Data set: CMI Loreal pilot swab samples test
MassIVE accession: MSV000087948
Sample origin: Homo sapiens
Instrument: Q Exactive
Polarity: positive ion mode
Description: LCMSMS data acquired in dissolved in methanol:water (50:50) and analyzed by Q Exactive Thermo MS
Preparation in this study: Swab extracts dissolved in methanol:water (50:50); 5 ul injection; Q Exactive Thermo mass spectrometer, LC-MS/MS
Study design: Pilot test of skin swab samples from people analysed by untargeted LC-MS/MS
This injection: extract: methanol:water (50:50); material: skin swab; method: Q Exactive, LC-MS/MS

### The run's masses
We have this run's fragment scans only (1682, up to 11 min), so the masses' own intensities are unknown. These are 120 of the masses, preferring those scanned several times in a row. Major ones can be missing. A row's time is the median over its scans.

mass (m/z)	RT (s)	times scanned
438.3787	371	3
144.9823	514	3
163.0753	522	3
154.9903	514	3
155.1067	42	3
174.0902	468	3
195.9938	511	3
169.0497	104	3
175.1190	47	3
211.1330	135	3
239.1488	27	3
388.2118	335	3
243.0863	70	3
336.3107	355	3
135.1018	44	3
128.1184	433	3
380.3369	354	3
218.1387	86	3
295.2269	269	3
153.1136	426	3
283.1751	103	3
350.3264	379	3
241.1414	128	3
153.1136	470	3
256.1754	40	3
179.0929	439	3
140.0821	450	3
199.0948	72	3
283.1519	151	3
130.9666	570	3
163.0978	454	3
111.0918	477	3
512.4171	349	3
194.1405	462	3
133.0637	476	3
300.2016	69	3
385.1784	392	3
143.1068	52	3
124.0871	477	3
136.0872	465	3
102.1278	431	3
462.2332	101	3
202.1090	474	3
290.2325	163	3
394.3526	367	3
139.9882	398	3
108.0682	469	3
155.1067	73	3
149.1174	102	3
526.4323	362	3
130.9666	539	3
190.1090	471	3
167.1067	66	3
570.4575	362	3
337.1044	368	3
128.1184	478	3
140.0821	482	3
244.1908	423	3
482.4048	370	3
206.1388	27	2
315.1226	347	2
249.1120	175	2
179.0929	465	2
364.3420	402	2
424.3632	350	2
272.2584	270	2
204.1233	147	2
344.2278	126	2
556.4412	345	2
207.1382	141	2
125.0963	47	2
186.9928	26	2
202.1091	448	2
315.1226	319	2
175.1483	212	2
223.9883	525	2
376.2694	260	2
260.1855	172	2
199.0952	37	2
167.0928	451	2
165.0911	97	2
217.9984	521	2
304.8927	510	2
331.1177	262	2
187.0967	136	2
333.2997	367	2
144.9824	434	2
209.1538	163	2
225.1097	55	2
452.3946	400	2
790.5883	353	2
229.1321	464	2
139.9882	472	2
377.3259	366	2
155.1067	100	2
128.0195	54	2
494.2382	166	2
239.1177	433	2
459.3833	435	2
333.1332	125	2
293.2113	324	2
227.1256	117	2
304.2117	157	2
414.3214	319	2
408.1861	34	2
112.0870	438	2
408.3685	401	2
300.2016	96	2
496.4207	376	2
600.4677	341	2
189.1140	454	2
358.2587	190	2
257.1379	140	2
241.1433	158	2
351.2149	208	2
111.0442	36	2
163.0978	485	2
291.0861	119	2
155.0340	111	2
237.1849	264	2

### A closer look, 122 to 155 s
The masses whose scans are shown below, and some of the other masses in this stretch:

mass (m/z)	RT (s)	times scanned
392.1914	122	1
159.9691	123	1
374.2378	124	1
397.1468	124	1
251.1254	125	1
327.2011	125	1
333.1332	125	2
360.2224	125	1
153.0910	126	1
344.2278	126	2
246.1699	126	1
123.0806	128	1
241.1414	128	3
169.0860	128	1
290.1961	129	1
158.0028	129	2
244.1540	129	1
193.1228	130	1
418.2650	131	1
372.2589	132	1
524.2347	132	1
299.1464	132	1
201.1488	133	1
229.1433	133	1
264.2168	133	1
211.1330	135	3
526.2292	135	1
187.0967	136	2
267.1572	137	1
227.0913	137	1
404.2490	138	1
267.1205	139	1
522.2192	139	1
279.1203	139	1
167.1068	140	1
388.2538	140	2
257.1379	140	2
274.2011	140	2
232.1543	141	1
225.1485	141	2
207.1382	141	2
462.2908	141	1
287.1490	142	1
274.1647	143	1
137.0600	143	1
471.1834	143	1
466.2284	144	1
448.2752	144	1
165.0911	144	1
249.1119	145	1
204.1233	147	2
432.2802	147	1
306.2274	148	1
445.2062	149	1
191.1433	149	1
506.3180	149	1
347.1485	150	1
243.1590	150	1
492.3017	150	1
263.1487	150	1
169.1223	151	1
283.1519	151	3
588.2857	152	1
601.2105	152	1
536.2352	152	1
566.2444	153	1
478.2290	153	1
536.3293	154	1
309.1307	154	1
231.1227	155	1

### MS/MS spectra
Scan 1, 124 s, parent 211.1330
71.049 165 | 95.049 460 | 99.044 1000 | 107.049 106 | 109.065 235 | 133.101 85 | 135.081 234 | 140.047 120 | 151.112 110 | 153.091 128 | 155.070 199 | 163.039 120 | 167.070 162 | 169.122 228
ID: Composition C12H19O3+; not identified further. (p = 1.00).
Assigned peaks:
- 71.049 C4H7O+
- 95.049 C6H7O+
- 99.044 C5H7O2+
- 107.049 C7H7O+
- 109.065 C7H9O+
- 133.101 C10H13+
- 135.081 C9H11O+
- 140.047 C7H8O3+•
- 151.112 C10H15O+
- 153.091 C9H13O2+
- 155.070 C8H11O3+
- 167.070 C9H11O3+
- 169.122 C10H17O2+

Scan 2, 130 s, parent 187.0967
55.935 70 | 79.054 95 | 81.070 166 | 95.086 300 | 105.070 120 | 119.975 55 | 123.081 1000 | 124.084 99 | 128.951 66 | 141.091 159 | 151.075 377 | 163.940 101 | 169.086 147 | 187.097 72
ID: C9H15O4+; most likely C9H14O4 as [M+H]+. No structure assigned. (p = 0.82).
Assigned peaks:
- 79.054 C6H7+
- 81.070 C6H9+
- 95.086 C7H11+
- 105.070 C8H9+
- 123.081 C8H11O+
- 141.091 C8H13O2+
- 151.075 C9H11O2+
- 169.086 C9H13O3+
- 187.097 C9H15O4+ (precursor)

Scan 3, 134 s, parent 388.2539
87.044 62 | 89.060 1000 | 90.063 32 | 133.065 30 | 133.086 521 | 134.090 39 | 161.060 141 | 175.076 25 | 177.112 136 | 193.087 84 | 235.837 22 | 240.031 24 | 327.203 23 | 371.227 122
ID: [M+NH4]+ of C16H34O9, probably Octaethylene glycol, OCCOCCOCCOCCOCCOCCOCCOCCO. (p = 0.88). Class: Organooxygen compounds.
Structure candidates for C16H34O9 [M+NH4]+, most likely first:
- 0.88 Octaethylene glycol, OCCOCCOCCOCCOCCOCCOCCOCCO
- 0.12 other
Assigned peaks:
- 87.044 C4H7O2+
- 89.060 C4H9O2+ from *CCOCCO
- 133.086 C6H13O3+ from *CCOCCOCCO
- 161.060 C10H9O2+
- 177.112 C8H17O4+ from *CCOCCOCCOCCO
- 193.087 C11H13O3+

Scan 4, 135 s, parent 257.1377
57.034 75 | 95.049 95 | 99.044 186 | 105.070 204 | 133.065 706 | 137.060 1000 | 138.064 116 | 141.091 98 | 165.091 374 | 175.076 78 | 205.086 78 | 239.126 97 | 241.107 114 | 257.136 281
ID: C13H21O5+; most likely C13H20O5 as [M+H]+. No structure assigned. (p = 0.96).
Structure candidates for C13H20O5 [M+H]+, most likely first:
- 0.17 2-[4-(3-Hydroxypropyl)-2-methoxyphenoxy]-1,3-propanediol, COc1cc(CCCO)ccc1OC(CO)CO
- 0.83 other
Assigned peaks:
- 57.034 C3H5O+
- 95.049 C6H7O+
- 99.044 C5H7O2+
- 105.070 C8H9+
- 133.065 C9H9O+
- 137.060 C8H9O2+
- 141.091 C8H13O2+
- 165.091 C10H13O2+
- 175.076 C11H11O2+
- 205.086 C12H13O3+
- 241.107 C12H17O5+
- 257.136 C13H21O5+ (precursor)

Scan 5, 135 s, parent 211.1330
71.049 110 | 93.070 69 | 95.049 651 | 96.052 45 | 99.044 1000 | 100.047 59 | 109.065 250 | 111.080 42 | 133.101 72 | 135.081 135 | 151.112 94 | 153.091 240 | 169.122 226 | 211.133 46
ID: Composition C12H19O3+; not identified further. (p = 1.00).
Assigned peaks:
- 71.049 C4H7O+
- 93.070 C7H9+
- 95.049 C6H7O+
- 99.044 C5H7O2+
- 109.065 C7H9O+
- 111.080 C7H11O+
- 133.101 C10H13+
- 135.081 C9H11O+
- 151.112 C10H15O+
- 153.091 C9H13O2+
- 169.122 C10H17O2+
- 211.133 C12H19O3+ (precursor)

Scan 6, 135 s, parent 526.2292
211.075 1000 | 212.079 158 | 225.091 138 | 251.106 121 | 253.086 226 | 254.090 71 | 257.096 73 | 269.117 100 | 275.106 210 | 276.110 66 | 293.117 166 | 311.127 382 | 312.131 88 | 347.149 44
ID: C25H36NO11+; most likely C25H32O11 as [M+NH4]+. No structure assigned. (p = 0.95). Class: Diarylheptanoids.
Assigned peaks:
- 211.075 C14H11O2+
- 225.091 C15H13O2+
- 251.106 C17H15O2+
- 253.086 C16H13O3+
- 257.096 C19H13O+
- 269.117 C17H17O3+
- 275.106 C19H15O2+
- 347.149 C19H23O6+

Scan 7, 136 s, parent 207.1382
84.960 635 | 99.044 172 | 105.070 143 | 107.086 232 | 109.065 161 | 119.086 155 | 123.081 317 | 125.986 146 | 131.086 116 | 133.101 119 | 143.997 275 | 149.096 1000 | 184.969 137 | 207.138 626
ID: Composition C13H19O2+; not identified further. (p = 1.00).
Assigned peaks:
- 99.044 C5H7O2+
- 105.070 C8H9+
- 107.086 C8H11+
- 109.065 C7H9O+
- 119.086 C9H11+
- 123.081 C8H11O+
- 131.086 C10H11+
- 133.101 C10H13+
- 149.096 C10H13O+
- 207.138 C13H19O2+ (precursor)

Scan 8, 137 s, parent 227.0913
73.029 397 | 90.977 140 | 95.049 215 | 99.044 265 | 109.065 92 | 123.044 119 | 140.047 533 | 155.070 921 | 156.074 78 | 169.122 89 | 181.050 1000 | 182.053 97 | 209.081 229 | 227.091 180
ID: C11H15O5+; most likely C11H14O5 as [M+H]+. No structure assigned. (p = 1.00). Class: Organooxygen compounds.
Structure candidates for C11H14O5 [M+H]+, most likely first:
- 0.44 COc1cc(C(=O)CCO)cc(OC)c1O
- 0.03 COc1cc(C(=O)CCO)cc(CO)c1O
- 0.53 other
Assigned peaks:
- 73.029 C3H5O2+
- 95.049 C6H7O+
- 99.044 C5H7O2+
- 109.065 C7H9O+
- 123.044 C7H7O2+
- 140.047 C7H8O3+•
- 155.070 C8H11O3+
- 181.050 C9H9O4+
- 209.081 C11H13O4+
- 227.091 C11H15O5+ (precursor)

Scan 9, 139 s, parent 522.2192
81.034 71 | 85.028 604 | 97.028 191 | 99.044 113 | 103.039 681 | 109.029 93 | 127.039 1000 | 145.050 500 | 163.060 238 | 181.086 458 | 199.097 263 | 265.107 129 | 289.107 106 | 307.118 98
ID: C22H36NO13+; most likely C22H32O13 as [M+NH4]+. No structure assigned. (p = 0.99).
Assigned peaks:
- 81.034 C5H5O+
- 85.028 C4H5O2+
- 97.028 C5H5O2+
- 99.044 C5H7O2+
- 103.039 C4H7O3+
- 109.029 C6H5O2+
- 127.039 C6H7O3+
- 145.050 C6H9O4+
- 163.060 C6H11O5+
- 181.086 C10H13O3+
- 199.097 C10H15O4+
- 265.107 C14H17O5+

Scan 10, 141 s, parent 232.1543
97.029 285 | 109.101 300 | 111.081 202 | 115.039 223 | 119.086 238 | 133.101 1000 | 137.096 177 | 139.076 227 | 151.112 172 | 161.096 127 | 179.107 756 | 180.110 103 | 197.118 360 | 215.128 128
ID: Composition C11H22NO4+; not identified further. (p = 1.00).
Assigned peaks:
- 97.029 C5H5O2+
- 109.101 C8H13+
- 111.081 C7H11O+
- 115.039 C5H7O3+
- 119.086 C9H11+
- 133.101 C10H13+
- 137.096 C9H13O+
- 139.076 C8H11O2+
- 151.112 C10H15O+
- 161.096 C11H13O+
- 179.107 C11H15O2+
- 197.118 C11H17O3+
- 215.128 C11H19O4+

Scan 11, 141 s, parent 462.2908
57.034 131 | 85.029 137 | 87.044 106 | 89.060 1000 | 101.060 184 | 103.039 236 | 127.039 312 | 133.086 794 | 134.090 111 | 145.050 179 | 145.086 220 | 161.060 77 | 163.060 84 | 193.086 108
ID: C19H44NO11+; most likely C19H40O11 as [M+NH4]+. No structure assigned. (p = 0.93).
Structure candidates for C19H40O11 [M+NH4]+, most likely first:
- 0.06 OCCOCCOCCOCCOCC(O)COCCOCCOCCOCCO (in silico)
- 0.05 OCCOCCOCCOCCOCCOCC(O)COCCOCCOCCO (in silico)
- 0.89 other
Assigned peaks:
- 57.034 C3H5O+
- 85.029 C4H5O2+
- 87.044 C4H7O2+
- 89.060 C4H9O2+
- 101.060 C5H9O2+
- 103.039 C4H7O3+
- 127.039 C6H7O3+
- 133.086 C6H13O3+
- 145.050 C6H9O4+
- 145.086 C7H13O3+
- 161.060 C10H9O2+
- 163.060 C6H11O5+
- 193.086 C11H13O3+

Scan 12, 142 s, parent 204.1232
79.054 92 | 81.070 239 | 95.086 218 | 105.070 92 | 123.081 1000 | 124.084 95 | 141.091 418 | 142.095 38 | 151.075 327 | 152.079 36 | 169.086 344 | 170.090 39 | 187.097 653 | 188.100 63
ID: Composition C9H18NO4+; not identified further. (p = 1.00).
Assigned peaks:
- 79.054 C6H7+
- 81.070 C6H9+
- 95.086 C7H11+
- 105.070 C8H9+
- 123.081 C8H11O+
- 141.091 C8H13O2+
- 151.075 C9H11O2+
- 169.086 C9H13O3+
- 187.097 C9H15O4+

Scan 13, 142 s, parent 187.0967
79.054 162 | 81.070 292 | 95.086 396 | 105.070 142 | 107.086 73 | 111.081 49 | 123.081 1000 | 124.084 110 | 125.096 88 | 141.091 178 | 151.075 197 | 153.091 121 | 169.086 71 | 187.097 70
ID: Composition C9H15O4+; not identified further. (p = 1.00).
Assigned peaks:
- 79.054 C6H7+
- 81.070 C6H9+
- 95.086 C7H11+
- 105.070 C8H9+
- 107.086 C8H11+
- 111.081 C7H11O+
- 123.081 C8H11O+
- 125.096 C8H13O+
- 141.091 C8H13O2+
- 151.075 C9H11O2+
- 169.086 C9H13O3+
- 187.097 C9H15O4+ (precursor)

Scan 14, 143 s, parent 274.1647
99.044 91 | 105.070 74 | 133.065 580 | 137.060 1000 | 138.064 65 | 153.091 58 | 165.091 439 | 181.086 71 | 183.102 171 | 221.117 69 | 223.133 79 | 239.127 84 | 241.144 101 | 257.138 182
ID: Appears at about the same time as scan 4, and together they fit one molecule, C13H20O5, as [M+H]+ there and [M+NH4]+ here. The ion is then C13H24NO5+.
Assigned peaks:
- 99.044 C5H7O2+
- 105.070 C8H9+
- 133.065 C9H9O+
- 137.060 C8H9O2+
- 153.091 C9H13O2+
- 165.091 C10H13O2+
- 181.086 C10H13O3+
- 183.102 C10H15O3+
- 221.117 C13H17O3+
- 239.127 C13H19O4+
- 257.138 C13H21O5+

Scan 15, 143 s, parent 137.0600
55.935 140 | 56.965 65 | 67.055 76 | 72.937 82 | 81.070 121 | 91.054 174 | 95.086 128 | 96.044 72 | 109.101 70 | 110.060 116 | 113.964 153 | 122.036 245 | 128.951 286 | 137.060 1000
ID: Precursor loses CH2O2 to 91.054. Low-mass fragments fit 96.044 C5H6NO+, 91.054 C7H7+, 81.070 C6H9+, 67.055 C5H7+.

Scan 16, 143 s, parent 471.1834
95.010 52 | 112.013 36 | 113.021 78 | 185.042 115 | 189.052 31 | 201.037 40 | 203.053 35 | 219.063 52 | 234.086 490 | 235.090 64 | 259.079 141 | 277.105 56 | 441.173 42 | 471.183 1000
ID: C20H32NaO11+; most likely C20H32O11 as [M+Na]+. No structure assigned. (p = 0.98). Class: Benzene and substituted derivatives.
Structure candidates for C20H32O11 [M+Na]+, most likely first:
- 0.19 COc1cc(CCCO)cc(OC)c1OC(CO)COC1OC(CO)C(O)C(O)C1O (in silico)
- 0.13 COc1cc(OC(CO)COC2OC(CO)C(O)C(O)C2O)c(OC)cc1CCCO
- 0.68 other
Assigned peaks:
- 95.010 C3H4NaO2+
- 113.021 C3H6NaO3+
- 185.042 C6H10NaO5+
- 189.052 C9H10NaO3+
- 201.037 C6H10NaO6+
- 203.053 C6H12NaO6+
- 219.063 C10H12NaO4+
- 234.086 C11H15NaO4+•
- 259.079 C9H16NaO7+
- 277.105 C13H18NaO5+
- 441.173 C19H30NaO10+
- 471.183 C20H32NaO11+ (precursor)

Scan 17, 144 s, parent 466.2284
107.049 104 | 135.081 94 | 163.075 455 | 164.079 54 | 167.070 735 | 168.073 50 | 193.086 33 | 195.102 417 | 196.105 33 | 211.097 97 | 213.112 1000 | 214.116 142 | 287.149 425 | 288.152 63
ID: Appears at about the same time as scan 16, and together they fit one molecule, C20H32O11, as [M+Na]+ there and [M+NH4]+ here. The ion is then C20H36NO11+.
Structure candidates for C20H32O11 [M+NH4]+, most likely first:
- 0.14 COc1cc(CCCO)cc(OC)c1OC(CO)COC1OC(CO)C(O)C(O)C1O (in silico)
- 0.06 COc1cc(OC(CO)COC2OC(CO)C(O)C(O)C2O)c(OC)cc1CCCO
- 0.80 other
Assigned peaks:
- 107.049 C7H7O+
- 135.081 C9H11O+
- 163.075 C10H11O2+
- 167.070 C9H11O3+
- 195.102 C11H15O3+
- 211.097 C11H15O4+
- 213.112 C11H17O4+
- 287.149 C14H23O6+

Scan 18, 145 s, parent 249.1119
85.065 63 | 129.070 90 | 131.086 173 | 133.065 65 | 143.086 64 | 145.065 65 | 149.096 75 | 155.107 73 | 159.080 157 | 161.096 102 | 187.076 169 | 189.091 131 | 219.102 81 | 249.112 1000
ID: Composition C14H17O4+; not identified further. (p = 0.98).
Assigned peaks:
- 85.065 C5H9O+
- 129.070 C10H9+
- 131.086 C10H11+
- 133.065 C9H9O+
- 143.086 C11H11+
- 145.065 C10H9O+
- 149.096 C10H13O+
- 159.080 C11H11O+
- 161.096 C11H13O+
- 187.076 C12H11O2+
- 189.091 C12H13O2+
- 219.102 C13H15O3+
- 249.112 C14H17O4+ (precursor)

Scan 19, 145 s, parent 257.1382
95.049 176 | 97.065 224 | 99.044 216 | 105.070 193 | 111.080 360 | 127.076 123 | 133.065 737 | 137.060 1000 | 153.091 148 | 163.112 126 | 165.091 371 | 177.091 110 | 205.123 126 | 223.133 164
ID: C13H21O5+; most likely C13H20O5 as [M+H]+. No structure assigned. (p = 0.96).
Structure candidates for C13H20O5 [M+H]+, most likely first:
- 0.18 2-[4-(3-Hydroxypropyl)-2-methoxyphenoxy]-1,3-propanediol, COc1cc(CCCO)ccc1OC(CO)CO
- 0.82 other
Assigned peaks:
- 95.049 C6H7O+
- 97.065 C6H9O+
- 99.044 C5H7O2+
- 105.070 C8H9+
- 111.080 C7H11O+
- 127.076 C7H11O2+
- 133.065 C9H9O+
- 137.060 C8H9O2+
- 153.091 C9H13O2+
- 163.112 C11H15O+
- 165.091 C10H13O2+
- 177.091 C11H13O2+

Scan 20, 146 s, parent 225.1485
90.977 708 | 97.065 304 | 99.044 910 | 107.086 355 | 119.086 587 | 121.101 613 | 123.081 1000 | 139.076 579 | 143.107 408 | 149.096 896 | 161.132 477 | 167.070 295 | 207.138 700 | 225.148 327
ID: Composition C13H21O3+; not identified further. (p = 1.00).
Assigned peaks:
- 97.065 C6H9O+
- 99.044 C5H7O2+
- 107.086 C8H11+
- 119.086 C9H11+
- 121.101 C9H13+
- 123.081 C8H11O+
- 139.076 C8H11O2+
- 143.107 C8H15O2+
- 149.096 C10H13O+
- 161.132 C12H17+
- 167.070 C9H11O3+
- 207.138 C13H19O2+
- 225.148 C13H21O3+ (precursor)

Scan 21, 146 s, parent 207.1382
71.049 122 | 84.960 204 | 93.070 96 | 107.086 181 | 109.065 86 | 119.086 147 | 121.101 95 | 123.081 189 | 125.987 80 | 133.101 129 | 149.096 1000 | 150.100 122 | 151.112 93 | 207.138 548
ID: Composition C13H19O2+; not identified further. (p = 1.00).
Assigned peaks:
- 71.049 C4H7O+
- 93.070 C7H9+
- 107.086 C8H11+
- 109.065 C7H9O+
- 119.086 C9H11+
- 121.101 C9H13+
- 123.081 C8H11O+
- 133.101 C10H13+
- 149.096 C10H13O+
- 151.112 C10H15O+
- 207.138 C13H19O2+ (precursor)

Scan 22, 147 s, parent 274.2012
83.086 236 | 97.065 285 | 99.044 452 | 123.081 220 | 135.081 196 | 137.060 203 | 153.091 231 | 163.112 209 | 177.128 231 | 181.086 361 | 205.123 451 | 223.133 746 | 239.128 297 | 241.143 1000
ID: C14H28NO4+; most likely C14H28NO4 as [M]+. No structure assigned. A better scan would help confirm this. (p = 0.79).
Structure candidates for C14H28NO4 [M]+, most likely first:
- 0.10 2-(8-carboxyoctanoyloxy)ethyl-trimethylazanium, C[N+](C)(C)CCOC(=O)CCCCCCCC(=O)O (in silico)
- 0.90 other
Assigned peaks:
- 83.086 C6H11+
- 97.065 C6H9O+
- 99.044 C5H7O2+
- 123.081 C8H11O+
- 135.081 C9H11O+
- 137.060 C8H9O2+
- 163.112 C11H15O+
- 177.128 C12H17O+

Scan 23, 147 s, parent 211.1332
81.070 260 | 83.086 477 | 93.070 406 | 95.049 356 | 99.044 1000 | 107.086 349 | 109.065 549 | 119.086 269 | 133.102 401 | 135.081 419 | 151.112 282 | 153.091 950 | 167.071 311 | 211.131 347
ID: C12H19O3+; most likely C12H18O3 as [M+H]+. No structure assigned. (p = 0.93).
Assigned peaks:
- 81.070 C6H9+
- 83.086 C6H11+
- 93.070 C7H9+
- 95.049 C6H7O+
- 99.044 C5H7O2+
- 107.086 C8H11+
- 109.065 C7H9O+
- 119.086 C9H11+
- 133.102 C10H13+
- 135.081 C9H11O+
- 151.112 C10H15O+
- 153.091 C9H13O2+
- 167.071 C9H11O3+
- 211.131 C12H19O3+ (precursor)

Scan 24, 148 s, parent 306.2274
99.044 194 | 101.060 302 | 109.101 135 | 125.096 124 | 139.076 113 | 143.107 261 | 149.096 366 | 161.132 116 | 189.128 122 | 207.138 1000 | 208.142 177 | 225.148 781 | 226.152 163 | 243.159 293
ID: Tentative composition C15H32NO5+. This ion alone may not settle the call. (p = 0.79).
Assigned peaks:
- 99.044 C5H7O2+
- 101.060 C5H9O2+
- 109.101 C8H13+
- 125.096 C8H13O+
- 139.076 C8H11O2+
- 143.107 C8H15O2+
- 149.096 C10H13O+
- 161.132 C12H17+
- 189.128 C13H17O+
- 207.138 C13H19O2+
- 225.148 C13H21O3+
- 243.159 C13H23O4+

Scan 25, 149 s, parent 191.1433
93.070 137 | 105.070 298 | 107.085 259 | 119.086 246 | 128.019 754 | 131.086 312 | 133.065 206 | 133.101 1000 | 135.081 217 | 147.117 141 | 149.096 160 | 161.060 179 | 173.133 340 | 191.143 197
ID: Composition C13H19O+; not identified further. (p = 1.00).
Assigned peaks:
- 93.070 C7H9+
- 105.070 C8H9+
- 107.085 C8H11+
- 119.086 C9H11+
- 131.086 C10H11+
- 133.065 C9H9O+
- 133.101 C10H13+
- 135.081 C9H11O+
- 147.117 C11H15+
- 149.096 C10H13O+
- 173.133 C13H17+
- 191.143 C13H19O+ (precursor)

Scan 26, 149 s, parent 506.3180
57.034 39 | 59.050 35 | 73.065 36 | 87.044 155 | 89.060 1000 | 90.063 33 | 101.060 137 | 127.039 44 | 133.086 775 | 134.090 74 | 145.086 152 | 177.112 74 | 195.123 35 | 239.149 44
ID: C21H48NO12+; most likely C21H44O12 as [M+NH4]+. No structure assigned. (p = 0.96).
Structure candidates for C21H44O12 [M+NH4]+, most likely first:
- 0.06 OCCOCCOCCOCCOCCOCC(O)COCCOCCOCCOCCO (in silico)
- 0.06 OCCOCCOCCOCCOCCOCCOCC(O)COCCOCCOCCO (in silico)
- 0.88 other
Assigned peaks:
- 87.044 C4H7O2+
- 89.060 C4H9O2+
- 101.060 C5H9O2+
- 127.039 C6H7O3+
- 133.086 C6H13O3+
- 145.086 C7H13O3+
- 177.112 C8H17O4+
- 239.149 C10H23O6+

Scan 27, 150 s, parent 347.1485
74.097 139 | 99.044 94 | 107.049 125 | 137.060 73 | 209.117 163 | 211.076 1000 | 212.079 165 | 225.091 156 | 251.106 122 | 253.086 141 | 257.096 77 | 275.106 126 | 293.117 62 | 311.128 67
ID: Tentative composition C19H23O6+. (p = 0.67).
Structure candidates for C19H22O6 [M+H]+, most likely first:
- 0.30 Oc1ccc2cc1-c1cc(ccc1O)CC(O)C(O)CC(O)C(O)C2
- 0.07 Oc1ccc2cc1-c1cc(ccc1O)CC(O)C(O)C(O)CC(O)C2
- 0.05 CC1CC(=O)C2C(C1)CC(O)C1(O)C(O)c3c(O)cccc3C(=O)C21
- 0.58 other
Assigned peaks:
- 99.044 C5H7O2+
- 107.049 C7H7O+
- 137.060 C8H9O2+
- 209.117 C12H17O3+
- 211.076 C14H11O2+
- 225.091 C15H13O2+
- 251.106 C17H15O2+
- 253.086 C16H13O3+
- 257.096 C19H13O+
- 275.106 C19H15O2+
- 293.117 C19H17O3+
- 311.128 C19H19O4+

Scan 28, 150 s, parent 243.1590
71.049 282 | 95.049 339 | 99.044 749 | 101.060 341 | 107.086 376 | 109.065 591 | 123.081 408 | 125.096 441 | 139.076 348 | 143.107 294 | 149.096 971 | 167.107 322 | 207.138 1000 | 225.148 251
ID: Composition C13H23O4+; not identified further. (p = 1.00).
Assigned peaks:
- 71.049 C4H7O+
- 95.049 C6H7O+
- 99.044 C5H7O2+
- 101.060 C5H9O2+
- 107.086 C8H11+
- 109.065 C7H9O+
- 123.081 C8H11O+
- 125.096 C8H13O+
- 139.076 C8H11O2+
- 143.107 C8H15O2+
- 149.096 C10H13O+
- 167.107 C10H15O2+
- 207.138 C13H19O2+
- 225.148 C13H21O3+

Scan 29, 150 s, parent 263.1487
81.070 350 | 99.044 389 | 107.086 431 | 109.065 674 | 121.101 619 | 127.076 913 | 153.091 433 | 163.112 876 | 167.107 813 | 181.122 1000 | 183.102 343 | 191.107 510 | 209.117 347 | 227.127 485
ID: C12H23O6+; most likely C12H22O6 as [M+H]+. No structure assigned. (p = 0.93).
Assigned peaks:
- 81.070 C6H9+
- 99.044 C5H7O2+
- 107.086 C8H11+
- 109.065 C7H9O+
- 121.101 C9H13+
- 127.076 C7H11O2+
- 153.091 C9H13O2+
- 163.112 C11H15O+
- 167.107 C10H15O2+
- 181.122 C11H17O2+
- 183.102 C10H15O3+
- 191.107 C12H15O2+
- 209.117 C12H17O3+
- 227.127 C12H19O4+

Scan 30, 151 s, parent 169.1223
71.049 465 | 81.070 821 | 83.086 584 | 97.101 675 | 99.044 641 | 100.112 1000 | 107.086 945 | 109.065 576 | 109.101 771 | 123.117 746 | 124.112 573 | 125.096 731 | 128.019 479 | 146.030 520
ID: Composition C10H17O2+; not identified further. (p = 1.00).
Assigned peaks:
- 71.049 C4H7O+
- 81.070 C6H9+
- 83.086 C6H11+
- 97.101 C7H13+
- 99.044 C5H7O2+
- 107.086 C8H11+
- 109.065 C7H9O+
- 109.101 C8H13+
- 123.117 C9H15+
- 125.096 C8H13O+

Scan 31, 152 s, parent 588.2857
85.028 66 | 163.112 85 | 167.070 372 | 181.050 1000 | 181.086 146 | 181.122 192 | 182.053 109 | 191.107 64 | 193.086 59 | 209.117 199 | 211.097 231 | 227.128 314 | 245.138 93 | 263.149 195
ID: Low-mass fragments fit 167.070 C9H11O3+, 163.112 C11H15O+, 85.028 C4H5O2+.

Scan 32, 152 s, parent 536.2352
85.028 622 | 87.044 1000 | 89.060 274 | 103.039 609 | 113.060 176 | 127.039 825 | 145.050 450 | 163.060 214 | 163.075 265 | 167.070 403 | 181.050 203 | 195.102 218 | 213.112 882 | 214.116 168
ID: C23H38NO13+; most likely C23H34O13 as [M+NH4]+. No structure assigned. (p = 0.84).
Assigned peaks:
- 85.028 C4H5O2+
- 87.044 C4H7O2+
- 89.060 C4H9O2+
- 103.039 C4H7O3+
- 113.060 C6H9O2+
- 127.039 C6H7O3+
- 145.050 C6H9O4+
- 163.060 C6H11O5+
- 163.075 C10H11O2+
- 167.070 C9H11O3+
- 181.050 C9H9O4+
- 195.102 C11H15O3+
- 213.112 C11H17O4+

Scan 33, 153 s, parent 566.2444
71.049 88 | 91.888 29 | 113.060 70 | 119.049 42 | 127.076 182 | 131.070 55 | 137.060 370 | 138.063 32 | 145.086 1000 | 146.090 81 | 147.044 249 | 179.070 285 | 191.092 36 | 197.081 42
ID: C24H40NO14+; most likely C24H36O14 as [M+NH4]+. No structure assigned. (p = 0.97).
Assigned peaks:
- 71.049 C4H7O+
- 113.060 C6H9O2+
- 119.049 C8H7O+
- 127.076 C7H11O2+
- 131.070 C6H11O3+
- 137.060 C8H9O2+
- 145.086 C7H13O3+
- 147.044 C9H7O2+
- 179.070 C10H11O3+
- 197.081 C10H13O4+

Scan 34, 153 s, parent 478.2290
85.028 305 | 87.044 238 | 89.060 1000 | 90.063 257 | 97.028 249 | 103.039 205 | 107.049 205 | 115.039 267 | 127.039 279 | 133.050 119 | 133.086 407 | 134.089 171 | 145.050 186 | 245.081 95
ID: Likely CC(CCc1ccc(O)cc1)OC1OC(COC2OCC(O)(CO)C2O)C(O)C(O)C1O or a close isomer (C21H32O11, [M+NH4]+). (p = 0.83).
Structure candidates for C21H32O11 [M+NH4]+, most likely first:
- 0.21 CC(CCc1ccc(O)cc1)OC1OC(COC2OCC(O)(CO)C2O)C(O)C(O)C1O
- 0.79 other
Assigned peaks:
- 85.028 C4H5O2+
- 87.044 C4H7O2+
- 89.060 C4H9O2+
- 97.028 C5H5O2+
- 103.039 C4H7O3+
- 107.049 C7H7O+
- 115.039 C5H7O3+
- 127.039 C6H7O3+
- 133.050 C5H9O4+
- 133.086 C6H13O3+
- 145.050 C6H9O4+
- 245.081 C14H13O4+

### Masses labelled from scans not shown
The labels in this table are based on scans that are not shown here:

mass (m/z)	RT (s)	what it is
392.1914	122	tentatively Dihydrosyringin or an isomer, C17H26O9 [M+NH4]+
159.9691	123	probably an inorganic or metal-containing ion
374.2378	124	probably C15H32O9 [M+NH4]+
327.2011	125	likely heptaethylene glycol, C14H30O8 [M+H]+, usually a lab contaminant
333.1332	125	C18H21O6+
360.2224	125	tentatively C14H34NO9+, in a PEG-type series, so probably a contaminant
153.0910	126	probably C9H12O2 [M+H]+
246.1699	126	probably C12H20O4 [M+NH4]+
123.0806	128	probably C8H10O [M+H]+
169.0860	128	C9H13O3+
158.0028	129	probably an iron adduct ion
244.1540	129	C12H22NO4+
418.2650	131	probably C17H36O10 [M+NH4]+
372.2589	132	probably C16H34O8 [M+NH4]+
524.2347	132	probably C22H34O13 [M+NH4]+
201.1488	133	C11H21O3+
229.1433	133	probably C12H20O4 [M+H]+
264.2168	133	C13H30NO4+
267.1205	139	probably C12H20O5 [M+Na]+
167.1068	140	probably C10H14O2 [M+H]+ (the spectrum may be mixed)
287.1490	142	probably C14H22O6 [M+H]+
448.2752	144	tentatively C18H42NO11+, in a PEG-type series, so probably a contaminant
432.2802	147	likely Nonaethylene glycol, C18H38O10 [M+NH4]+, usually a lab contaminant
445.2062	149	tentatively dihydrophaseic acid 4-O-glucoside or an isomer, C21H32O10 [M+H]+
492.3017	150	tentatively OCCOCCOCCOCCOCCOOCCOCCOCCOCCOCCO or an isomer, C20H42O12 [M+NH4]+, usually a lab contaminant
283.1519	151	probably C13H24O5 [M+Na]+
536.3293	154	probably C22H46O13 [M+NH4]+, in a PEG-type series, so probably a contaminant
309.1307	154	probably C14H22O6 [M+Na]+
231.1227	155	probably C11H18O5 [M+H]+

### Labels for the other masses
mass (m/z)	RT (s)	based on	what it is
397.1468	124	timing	probably [M+Na]+ of the molecule that gives 392.1914 (tentatively Dihydrosyringin or an isomer)
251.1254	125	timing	probably [M+Na]+ of the molecule that gives 246.1699 (C12H20O4)
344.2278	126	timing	probably [M+NH4]+ of the molecule that gives 327.2011 (likely heptaethylene glycol), usually a lab contaminant
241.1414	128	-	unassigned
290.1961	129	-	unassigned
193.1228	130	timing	probably [M+H-2H2O]+ of the molecule that gives 229.1433 (C12H20O4)
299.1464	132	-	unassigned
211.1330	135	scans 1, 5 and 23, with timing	probably [M+H-H2O]+ of the molecule that gives 229.1433 (C12H20O4)
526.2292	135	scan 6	probably C25H32O11 [M+NH4]+
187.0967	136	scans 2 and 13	probably C9H14O4 [M+H]+
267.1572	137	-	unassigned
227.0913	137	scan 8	probably C11H14O5 [M+H]+
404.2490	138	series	probably a PEG-type polymer or detergent, in a series with steps of C2H4O
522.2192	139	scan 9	probably C22H32O13 [M+NH4]+
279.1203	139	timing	probably [M+Na]+ of the molecule that gives 257.1379 (C13H20O5)
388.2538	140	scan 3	likely Octaethylene glycol, C16H34O9 [M+NH4]+, usually a lab contaminant
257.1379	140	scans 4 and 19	probably C13H20O5 [M+H]+
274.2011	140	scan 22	probably C14H28NO4 [M]+
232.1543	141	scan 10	C11H22NO4+
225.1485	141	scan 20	C13H21O3+
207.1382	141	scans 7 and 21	C13H19O2+
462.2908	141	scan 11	probably C19H40O11 [M+NH4]+
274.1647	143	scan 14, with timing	probably [M+NH4]+ of the molecule that gives 257.1379 (C13H20O5)
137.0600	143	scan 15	unassigned
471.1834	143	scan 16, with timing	probably [M+Na]+ of the molecule that gives 466.2284 (C20H32O11)
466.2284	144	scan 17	probably C20H32O11 [M+NH4]+
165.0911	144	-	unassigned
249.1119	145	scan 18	C14H17O4+
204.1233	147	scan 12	C9H18NO4+
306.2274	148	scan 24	tentatively C15H32NO5+
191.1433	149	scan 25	C13H19O+
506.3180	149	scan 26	probably C21H44O12 [M+NH4]+
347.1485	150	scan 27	tentatively C19H23O6+
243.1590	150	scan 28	C13H23O4+
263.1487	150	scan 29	probably C12H22O6 [M+H]+
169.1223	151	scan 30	C10H17O2+
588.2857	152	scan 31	unassigned
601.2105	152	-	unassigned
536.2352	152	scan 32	probably C23H34O13 [M+NH4]+
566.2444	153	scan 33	probably C24H36O14 [M+NH4]+
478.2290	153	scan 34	likely CC(CCc1ccc(O)cc1)OC1OC(COC2OCC(O)(CO)C2O)C(O)C(O)C1O or an isomer, C21H32O11 [M+NH4]+

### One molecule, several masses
- At 122 s, 2 masses probably come from one molecule, tentatively Dihydrosyringin or an isomer (C17H26O9): 392.1914 [M+NH4]+ and 397.1468 [M+Na]+.
- At 125 s, 2 masses probably come from one molecule, likely heptaethylene glycol (C14H30O8), usually a lab contaminant: 327.2011 [M+H]+ and 344.2278 [M+NH4]+.
- At 126 s, 2 masses probably come from one molecule, C12H20O4: 246.1699 [M+NH4]+ and 251.1254 [M+Na]+.
- At 133 s, 3 masses probably come from one molecule, C12H20O4: 229.1433 [M+H]+, 211.1330 [M+H-H2O]+ and 193.1228 [M+H-2H2O]+.
- At 140 s, 3 masses probably come from one molecule, C13H20O5: 257.1379 [M+H]+, 279.1203 [M+Na]+ and 274.1647 [M+NH4]+.
- At 144 s, 2 masses probably come from one molecule, C20H32O11: 466.2284 [M+NH4]+ and 471.1834 [M+Na]+.